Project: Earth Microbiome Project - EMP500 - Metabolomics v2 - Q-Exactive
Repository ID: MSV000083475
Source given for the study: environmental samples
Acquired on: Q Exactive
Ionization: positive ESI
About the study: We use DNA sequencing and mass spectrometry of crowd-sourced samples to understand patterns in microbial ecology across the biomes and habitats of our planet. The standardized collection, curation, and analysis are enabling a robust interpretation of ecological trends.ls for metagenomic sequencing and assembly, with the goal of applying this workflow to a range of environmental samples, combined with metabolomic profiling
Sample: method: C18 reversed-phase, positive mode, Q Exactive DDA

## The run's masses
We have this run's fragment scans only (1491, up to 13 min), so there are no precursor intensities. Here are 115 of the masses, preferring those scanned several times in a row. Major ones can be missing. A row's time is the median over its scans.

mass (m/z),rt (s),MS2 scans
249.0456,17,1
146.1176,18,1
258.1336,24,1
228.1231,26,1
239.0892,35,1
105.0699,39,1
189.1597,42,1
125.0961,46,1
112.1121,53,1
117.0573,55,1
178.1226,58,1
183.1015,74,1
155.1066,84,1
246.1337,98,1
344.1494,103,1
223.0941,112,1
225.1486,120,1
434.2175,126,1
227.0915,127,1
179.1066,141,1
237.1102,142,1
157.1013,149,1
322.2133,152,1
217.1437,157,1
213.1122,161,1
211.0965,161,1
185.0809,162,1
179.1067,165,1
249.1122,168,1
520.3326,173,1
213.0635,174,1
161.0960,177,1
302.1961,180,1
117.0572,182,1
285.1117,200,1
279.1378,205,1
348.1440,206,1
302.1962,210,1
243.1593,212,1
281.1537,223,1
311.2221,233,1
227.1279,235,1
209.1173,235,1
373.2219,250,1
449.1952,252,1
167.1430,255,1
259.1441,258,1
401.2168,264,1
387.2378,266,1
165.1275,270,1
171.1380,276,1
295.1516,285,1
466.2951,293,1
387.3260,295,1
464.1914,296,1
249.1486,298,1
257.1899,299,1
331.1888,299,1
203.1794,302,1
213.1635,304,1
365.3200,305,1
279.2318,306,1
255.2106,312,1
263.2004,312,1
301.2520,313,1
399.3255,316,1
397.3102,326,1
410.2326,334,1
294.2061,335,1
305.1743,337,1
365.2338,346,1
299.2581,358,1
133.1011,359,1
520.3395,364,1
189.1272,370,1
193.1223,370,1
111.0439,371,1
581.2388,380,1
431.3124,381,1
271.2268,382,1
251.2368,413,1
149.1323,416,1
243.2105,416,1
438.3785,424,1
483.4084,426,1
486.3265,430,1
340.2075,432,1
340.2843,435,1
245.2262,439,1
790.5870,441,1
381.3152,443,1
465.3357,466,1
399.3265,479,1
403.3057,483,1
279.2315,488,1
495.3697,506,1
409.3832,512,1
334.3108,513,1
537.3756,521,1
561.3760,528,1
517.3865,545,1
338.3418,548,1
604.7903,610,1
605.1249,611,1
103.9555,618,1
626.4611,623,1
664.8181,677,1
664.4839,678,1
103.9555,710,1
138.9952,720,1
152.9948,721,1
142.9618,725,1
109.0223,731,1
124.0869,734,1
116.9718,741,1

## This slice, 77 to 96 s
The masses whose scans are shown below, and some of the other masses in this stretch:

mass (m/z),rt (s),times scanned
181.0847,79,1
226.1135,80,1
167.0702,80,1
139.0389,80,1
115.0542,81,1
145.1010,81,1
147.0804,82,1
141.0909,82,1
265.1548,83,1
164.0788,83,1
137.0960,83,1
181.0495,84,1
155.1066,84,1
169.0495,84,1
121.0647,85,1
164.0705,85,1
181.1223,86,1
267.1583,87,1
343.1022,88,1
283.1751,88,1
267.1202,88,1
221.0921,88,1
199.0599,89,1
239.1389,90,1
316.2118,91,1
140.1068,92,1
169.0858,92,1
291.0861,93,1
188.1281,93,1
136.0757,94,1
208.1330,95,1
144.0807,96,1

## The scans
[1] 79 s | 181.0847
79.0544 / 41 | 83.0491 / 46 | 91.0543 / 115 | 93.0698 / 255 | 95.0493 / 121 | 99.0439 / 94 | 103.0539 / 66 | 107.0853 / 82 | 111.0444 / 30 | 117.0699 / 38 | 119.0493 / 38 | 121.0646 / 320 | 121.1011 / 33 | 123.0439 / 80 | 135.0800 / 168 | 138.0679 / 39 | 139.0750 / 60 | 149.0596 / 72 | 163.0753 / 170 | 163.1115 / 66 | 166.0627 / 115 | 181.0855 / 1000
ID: Neutral losses: C2H2O to 139.0750, CH2O2 to 135.0800, C2H4O2 to 121.0646, C2H2O3 to 107.0853. Fragments with one fitting formula: 135.0800 C9H11O+, 121.0646 C8H9O+, 95.0493 C6H7O+, 93.0698 C7H9+, 91.0543 C7H7+. Commonly read as 91.0543 (benzyl or tropylium), though other structures fit. No confident formula. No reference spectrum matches.

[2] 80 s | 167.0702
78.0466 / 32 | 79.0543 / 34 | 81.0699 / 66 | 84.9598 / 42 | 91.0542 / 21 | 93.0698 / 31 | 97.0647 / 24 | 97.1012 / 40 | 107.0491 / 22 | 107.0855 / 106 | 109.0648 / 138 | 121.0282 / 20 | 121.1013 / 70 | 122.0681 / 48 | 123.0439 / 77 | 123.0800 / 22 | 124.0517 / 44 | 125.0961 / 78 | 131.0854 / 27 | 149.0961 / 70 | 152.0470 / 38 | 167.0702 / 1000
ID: Neutral losses: CO2 to 123.0800, C2H4O2 to 107.0491, C2H2O3 to 93.0698, C3H2O3 to 81.0699. Likely formula C9H10O3 ([M+H]+, ion C9H11O3+). Estimated probability 0.82.

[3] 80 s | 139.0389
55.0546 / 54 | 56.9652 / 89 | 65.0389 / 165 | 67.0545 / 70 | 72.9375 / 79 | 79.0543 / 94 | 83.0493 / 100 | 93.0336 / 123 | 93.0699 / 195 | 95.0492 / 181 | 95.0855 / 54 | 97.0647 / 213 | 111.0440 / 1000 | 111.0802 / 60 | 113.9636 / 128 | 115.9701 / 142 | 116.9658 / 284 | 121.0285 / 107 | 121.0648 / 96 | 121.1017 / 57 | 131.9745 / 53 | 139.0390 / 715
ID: Neutral losses: CO to 111.0440, CO2 to 95.0492, CH2O2 to 93.0336, C2H2O3 to 65.0389. Peaks explained: 111.0440 C6H7O2+, 95.0492 C6H7O+, 93.0336 C6H5O+, 65.0389 C5H5+. Likely formula C7H6O3 ([M+H]+, ion C7H7O3+). Estimated probability 0.84.
Structure candidates for C7H6O3 [M+H]+, most likely first: 38% 3,4-Dihydroxybenzaldehyde, O=Cc1ccc(O)c(O)c1 | 11% 2,5-Dihydroxybenzaldehyde, O=Cc1cc(O)ccc1O | 10% 2,3-Dihydroxybenzaldehyde, O=Cc1cccc(O)c1O | 4% 3,5-Dihydroxybenzaldehyde, O=Cc1cc(O)cc(O)c1 | 37% none of these

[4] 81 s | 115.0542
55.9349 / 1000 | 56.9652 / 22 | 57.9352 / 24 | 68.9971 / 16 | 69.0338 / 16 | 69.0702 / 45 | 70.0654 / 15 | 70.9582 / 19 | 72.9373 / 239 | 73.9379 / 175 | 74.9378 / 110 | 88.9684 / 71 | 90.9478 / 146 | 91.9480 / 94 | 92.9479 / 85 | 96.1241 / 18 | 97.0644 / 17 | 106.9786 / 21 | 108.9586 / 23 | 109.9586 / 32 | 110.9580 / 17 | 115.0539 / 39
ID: Likely inorganic or metal-containing ion. Estimated probability 0.80.

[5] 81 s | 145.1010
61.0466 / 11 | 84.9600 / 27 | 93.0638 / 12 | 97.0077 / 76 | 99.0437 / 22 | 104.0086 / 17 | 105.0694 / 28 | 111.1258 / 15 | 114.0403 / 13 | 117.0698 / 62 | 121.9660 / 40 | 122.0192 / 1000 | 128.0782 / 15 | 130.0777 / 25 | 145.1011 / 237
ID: Tentative composition C11H13+. A better scan would help confirm this. Some main peaks are unassigned, so the spectrum may be mixed.

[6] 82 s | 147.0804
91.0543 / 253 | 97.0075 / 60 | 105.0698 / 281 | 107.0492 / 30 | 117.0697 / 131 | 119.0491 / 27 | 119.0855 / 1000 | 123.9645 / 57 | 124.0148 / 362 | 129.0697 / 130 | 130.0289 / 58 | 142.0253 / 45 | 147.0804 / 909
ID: Composition C10H11O+; not identified further. Possibly formed in the source. Estimated probability 1.00.

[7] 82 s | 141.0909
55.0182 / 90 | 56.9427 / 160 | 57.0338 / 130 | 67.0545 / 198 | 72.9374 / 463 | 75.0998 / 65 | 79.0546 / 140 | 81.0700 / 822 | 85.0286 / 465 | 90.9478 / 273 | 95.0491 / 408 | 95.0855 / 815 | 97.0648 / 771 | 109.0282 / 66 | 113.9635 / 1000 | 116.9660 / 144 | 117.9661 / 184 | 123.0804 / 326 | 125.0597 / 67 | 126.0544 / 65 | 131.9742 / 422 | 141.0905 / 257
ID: Neutral losses: CH2O2 to 95.0855, C2H6O to 95.0491, C4H8 to 85.0286, C2H4O2 to 81.0700. Fragment formulas: 97.0648 C6H9O+, 95.0855 C7H11+, 85.0286 C4H5O2+, 81.0700 C6H9+. Likely formula C8H12O2 ([M+H]+, ion C8H13O2+). Estimated probability 0.73.

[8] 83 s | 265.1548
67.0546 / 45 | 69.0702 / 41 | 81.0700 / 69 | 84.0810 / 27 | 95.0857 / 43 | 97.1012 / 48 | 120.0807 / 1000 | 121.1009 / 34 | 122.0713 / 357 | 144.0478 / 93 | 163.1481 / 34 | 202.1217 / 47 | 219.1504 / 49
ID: Assigned ions: 120.0807 C8H10N+, 81.0700 C6H9+. Likely Phenylalanylvaline, CC(C)C(NC(=O)C(N)Cc1ccccc1)C(=O)O or a close isomer (C14H20N2O3, [M+H]+). Estimated probability 0.85.

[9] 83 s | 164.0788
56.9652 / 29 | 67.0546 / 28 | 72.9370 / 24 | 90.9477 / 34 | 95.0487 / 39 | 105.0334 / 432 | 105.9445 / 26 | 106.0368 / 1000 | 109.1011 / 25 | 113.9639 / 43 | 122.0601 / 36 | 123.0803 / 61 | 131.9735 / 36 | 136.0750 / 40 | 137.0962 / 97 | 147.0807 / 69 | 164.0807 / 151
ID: Composition C10H11O2+; not identified further. The selected precursor is its M+1 isotope peak.

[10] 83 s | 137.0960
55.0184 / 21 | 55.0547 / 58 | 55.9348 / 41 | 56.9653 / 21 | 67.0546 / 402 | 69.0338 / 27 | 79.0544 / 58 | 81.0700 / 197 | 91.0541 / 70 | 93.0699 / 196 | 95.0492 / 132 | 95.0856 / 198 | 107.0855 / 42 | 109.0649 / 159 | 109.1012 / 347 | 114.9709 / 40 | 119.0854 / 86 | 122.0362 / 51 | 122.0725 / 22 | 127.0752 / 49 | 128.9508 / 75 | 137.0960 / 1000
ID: Composition C9H13O+; not identified further. Estimated probability 1.00.

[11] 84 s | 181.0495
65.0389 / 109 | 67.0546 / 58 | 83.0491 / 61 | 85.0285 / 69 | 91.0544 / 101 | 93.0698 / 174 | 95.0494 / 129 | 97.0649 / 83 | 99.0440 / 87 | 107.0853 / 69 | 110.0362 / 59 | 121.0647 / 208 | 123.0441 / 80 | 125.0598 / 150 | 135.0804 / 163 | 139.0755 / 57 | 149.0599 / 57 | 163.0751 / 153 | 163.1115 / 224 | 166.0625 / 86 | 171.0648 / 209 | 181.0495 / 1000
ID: Neutral losses: C3H2O3 to 95.0494. Fragment formulas: 125.0598 C7H9O2+, 93.0698 C7H9+. Composition C9H9O4+; not identified further. Estimated probability 1.00.

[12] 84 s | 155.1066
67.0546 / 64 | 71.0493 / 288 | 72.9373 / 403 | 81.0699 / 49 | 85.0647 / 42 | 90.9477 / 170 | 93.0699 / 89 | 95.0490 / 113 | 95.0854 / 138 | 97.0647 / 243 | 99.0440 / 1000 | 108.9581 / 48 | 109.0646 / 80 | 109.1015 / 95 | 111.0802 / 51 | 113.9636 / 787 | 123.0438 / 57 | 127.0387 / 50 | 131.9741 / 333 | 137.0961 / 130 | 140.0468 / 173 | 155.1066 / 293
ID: Neutral losses: H2O to 137.0961, C4H8 to 99.0440, C2H4O2 to 95.0854. Fragment formulas: 99.0440 C5H7O2+, 97.0647 C6H9O+, 95.0854 C7H11+, 71.0493 C4H7O+. Likely formula C9H14O2 ([M+H]+, ion C9H15O2+). Estimated probability 0.85.

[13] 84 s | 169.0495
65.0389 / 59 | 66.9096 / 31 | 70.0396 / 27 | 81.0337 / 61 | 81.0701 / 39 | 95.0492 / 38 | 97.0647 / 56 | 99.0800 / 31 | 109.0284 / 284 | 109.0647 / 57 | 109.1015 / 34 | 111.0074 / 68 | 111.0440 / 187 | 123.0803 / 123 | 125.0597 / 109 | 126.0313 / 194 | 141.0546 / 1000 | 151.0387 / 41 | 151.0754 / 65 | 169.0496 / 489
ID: Composition C8H9O4+; not identified further. Estimated probability 1.00.

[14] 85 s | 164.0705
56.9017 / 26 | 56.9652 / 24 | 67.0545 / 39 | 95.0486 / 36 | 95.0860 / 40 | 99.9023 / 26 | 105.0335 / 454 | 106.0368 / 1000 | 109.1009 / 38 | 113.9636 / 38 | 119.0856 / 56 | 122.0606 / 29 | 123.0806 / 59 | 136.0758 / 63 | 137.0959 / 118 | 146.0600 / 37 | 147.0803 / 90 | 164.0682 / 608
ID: Fragments with one fitting formula: 136.0758 C8H10NO+. No confident formula. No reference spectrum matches.

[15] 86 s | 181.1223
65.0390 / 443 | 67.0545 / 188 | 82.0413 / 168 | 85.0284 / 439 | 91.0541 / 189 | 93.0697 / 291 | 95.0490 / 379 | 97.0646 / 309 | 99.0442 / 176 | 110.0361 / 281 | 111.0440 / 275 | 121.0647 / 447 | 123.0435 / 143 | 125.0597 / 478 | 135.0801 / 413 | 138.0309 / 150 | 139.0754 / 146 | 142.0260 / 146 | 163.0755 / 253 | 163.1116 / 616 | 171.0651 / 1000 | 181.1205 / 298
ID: Neutral losses: H2O to 163.1116, C3H6 to 139.0754, C2H6O to 135.0801, C4H8 to 125.0597. Likely formula C11H16O2 ([M+H]+, ion C11H17O2+). Estimated probability 0.85.
Structure candidates for C11H16O2 [M+H]+, most likely first: 15% Dihydroactinidiolide, CC1(C)CCCC2(C)OC(=O)C=C12 | 4% 4-(4-methylpent-3-enyl)-2,3-dihydropyran-6-one, CC(C)=CCCC1=CC(=O)OCC1 | 81% none of these

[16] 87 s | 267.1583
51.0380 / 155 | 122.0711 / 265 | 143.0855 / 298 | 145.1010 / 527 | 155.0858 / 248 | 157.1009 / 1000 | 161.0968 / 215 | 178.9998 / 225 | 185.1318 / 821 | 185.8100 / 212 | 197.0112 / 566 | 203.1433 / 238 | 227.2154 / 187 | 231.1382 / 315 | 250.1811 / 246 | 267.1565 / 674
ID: Neutral losses: 2 H2O to 231.1382, CH2O2 + H2O to 203.1433. Tentative composition C15H23O4+. Another ion of the same compound would help confirm this. Estimated probability 0.55.

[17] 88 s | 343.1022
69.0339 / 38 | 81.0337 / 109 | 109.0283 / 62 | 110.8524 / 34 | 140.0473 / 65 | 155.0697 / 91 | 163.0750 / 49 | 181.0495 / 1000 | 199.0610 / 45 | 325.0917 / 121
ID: Neutral losses: H2O to 325.0917, C6H10O5 to 181.0495. Peaks explained: 325.0917 C15H17O8+, 181.0495 C9H9O4+. [M+H-H2O]+ of C15H20O10; a weak lead is COc1cc(C(=O)OCC2OC(O)C(O)C(O)C2O)cc(OC)c1O or something close to it. Estimated probability 0.52.
Structure candidates for C15H20O10 [M+H-H2O]+, most likely first: 35% COc1cc(C(=O)OCC2OC(O)C(O)C(O)C2O)cc(OC)c1O | 5% Benzoic acid + 1O, 2MeO, O-Hex, COc1cc(C(=O)OC2OC(CO)C(O)C(O)C2O)cc(OC)c1O | 60% none of these

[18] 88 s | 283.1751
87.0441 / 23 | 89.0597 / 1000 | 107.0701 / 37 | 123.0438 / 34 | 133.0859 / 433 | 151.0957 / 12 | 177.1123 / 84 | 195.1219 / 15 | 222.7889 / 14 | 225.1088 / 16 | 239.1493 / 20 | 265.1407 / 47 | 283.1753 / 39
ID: Neutral formula C12H26O7 ([M+H]+); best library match Hexaethylene glycol, SMILES OCCOCCOCCOCCOCCOCCO.

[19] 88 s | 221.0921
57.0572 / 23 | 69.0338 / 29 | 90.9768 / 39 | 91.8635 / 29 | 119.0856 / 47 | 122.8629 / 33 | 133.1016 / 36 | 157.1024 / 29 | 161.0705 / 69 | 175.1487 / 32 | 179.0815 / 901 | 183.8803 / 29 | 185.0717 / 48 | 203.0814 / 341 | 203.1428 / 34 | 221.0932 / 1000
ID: Likely formula C11H12N2O3 ([M+H]+, ion C11H13N2O3+). Estimated probability 0.91.
Structure candidates for C11H12N2O3 [M+H]+, most likely first: 13% N-(5-hydroxy-2-oxo-3,4-dihydro-1H-quinolin-8-yl)acetamide, CC(=O)Nc1ccc(O)c2c1NC(=O)CC2 | 87% none of these

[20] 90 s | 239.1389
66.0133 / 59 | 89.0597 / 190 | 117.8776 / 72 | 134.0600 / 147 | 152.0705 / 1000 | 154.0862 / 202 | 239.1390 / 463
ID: Peaks explained: 154.0862 C8H12NO2+, 152.0705 C8H10NO2+, 134.0600 C8H8NO+. Likely formula C12H18N2O3 ([M+H]+, ion C12H19N2O3+). Estimated probability 0.94.
Structure candidates for C12H18N2O3 [M+H]+, most likely first: 7% CCCC(=O)NCc1c(CO)cnc(C)c1O (in silico) | 5% Cc1ncc(CO)c(CNC(=O)C(C)C)c1O | 88% none of these

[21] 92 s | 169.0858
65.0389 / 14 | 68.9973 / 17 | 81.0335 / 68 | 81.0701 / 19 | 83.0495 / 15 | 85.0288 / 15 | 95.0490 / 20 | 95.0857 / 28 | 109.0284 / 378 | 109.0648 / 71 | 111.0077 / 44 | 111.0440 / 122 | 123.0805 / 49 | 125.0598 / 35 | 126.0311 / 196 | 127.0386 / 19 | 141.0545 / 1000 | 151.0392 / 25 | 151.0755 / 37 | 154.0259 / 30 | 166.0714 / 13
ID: Composition C9H13O3+; not identified further. Estimated probability 1.00.

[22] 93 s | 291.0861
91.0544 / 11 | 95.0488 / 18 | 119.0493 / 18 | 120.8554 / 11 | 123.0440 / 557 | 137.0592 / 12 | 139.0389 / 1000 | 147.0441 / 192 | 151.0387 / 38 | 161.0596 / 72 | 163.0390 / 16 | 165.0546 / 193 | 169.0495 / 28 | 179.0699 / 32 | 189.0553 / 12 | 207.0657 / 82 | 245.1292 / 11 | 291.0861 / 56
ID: [M+H]+ of epicatechin (C15H14O6); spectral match. Oc1cc(C2Oc3cc(O)cc(O)c3CC2O)ccc1O The isomer 3`,4,4`,5,7-Pentahydroxyflavan (Oc1cc(O)c2c(c1)OC(c1ccc(O)c(O)c1)CC2O) fits about as well.

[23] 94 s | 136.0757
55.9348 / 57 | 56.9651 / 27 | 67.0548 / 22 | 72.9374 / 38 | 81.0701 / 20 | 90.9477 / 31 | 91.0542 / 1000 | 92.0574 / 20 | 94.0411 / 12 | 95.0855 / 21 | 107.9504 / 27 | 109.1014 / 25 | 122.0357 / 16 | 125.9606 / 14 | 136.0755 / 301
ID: Composition C8H10NO+; not identified further. Estimated probability 0.99.

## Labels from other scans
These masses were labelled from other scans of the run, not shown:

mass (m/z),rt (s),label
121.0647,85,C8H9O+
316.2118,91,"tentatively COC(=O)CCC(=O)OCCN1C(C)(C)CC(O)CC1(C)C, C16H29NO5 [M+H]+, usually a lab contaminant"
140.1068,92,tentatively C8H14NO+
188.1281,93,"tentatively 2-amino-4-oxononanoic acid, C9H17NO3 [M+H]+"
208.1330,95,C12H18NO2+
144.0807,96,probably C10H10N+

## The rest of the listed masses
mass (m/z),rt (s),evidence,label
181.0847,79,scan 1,no label
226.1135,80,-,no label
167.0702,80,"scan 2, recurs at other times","probably C9H10O3 [M+H]+ (perhaps background, or a peak's tail)"
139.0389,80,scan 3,probably C7H6O3 [M+H]+
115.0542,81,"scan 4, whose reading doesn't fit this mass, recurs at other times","no label (perhaps background, or a peak's tail)"
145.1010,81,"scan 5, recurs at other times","tentatively C11H13+ (the spectrum may be mixed) (perhaps background, or a peak's tail)"
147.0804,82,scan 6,C10H11O+
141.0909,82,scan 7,probably C8H12O2 [M+H]+
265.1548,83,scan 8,"likely Phenylalanylvaline or an isomer, C14H20N2O3 [M+H]+"
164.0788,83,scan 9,perhaps an isotope peak of C10H11O2+
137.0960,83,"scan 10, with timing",probably [M+H-H2O]+ of the molecule that gives 155.1066 (C9H14O2)
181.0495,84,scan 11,C9H9O4+
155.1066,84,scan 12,probably C9H14O2 [M+H]+
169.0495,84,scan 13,C8H9O4+
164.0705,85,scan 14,no label
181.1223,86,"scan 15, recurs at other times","probably C11H16O2 [M+H]+ (perhaps background, or a peak's tail)"
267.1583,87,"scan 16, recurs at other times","tentatively C15H23O4+ (perhaps background, or a peak's tail)"
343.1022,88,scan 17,"tentatively COc1cc(C(=O)OCC2OC(O)C(O)C(O)C2O)cc(OC)c1O or an isomer, C15H20O10 [M+H-H2O]+"
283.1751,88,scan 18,"putatively Hexaethylene glycol, C12H26O7 [M+H]+, usually a lab contaminant"
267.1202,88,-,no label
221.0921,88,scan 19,probably C11H12N2O3 [M+H]+
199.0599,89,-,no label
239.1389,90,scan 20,probably C12H18N2O3 [M+H]+
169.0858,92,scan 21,C9H13O3+
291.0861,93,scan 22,"putatively epicatechin or an isomer, C15H14O6 [M+H]+"
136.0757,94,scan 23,C8H10NO+

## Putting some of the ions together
- At 84 s, 2 masses probably come from one molecule, C9H14O2: 155.1066 [M+H]+ and 137.0960 [M+H-H2O]+.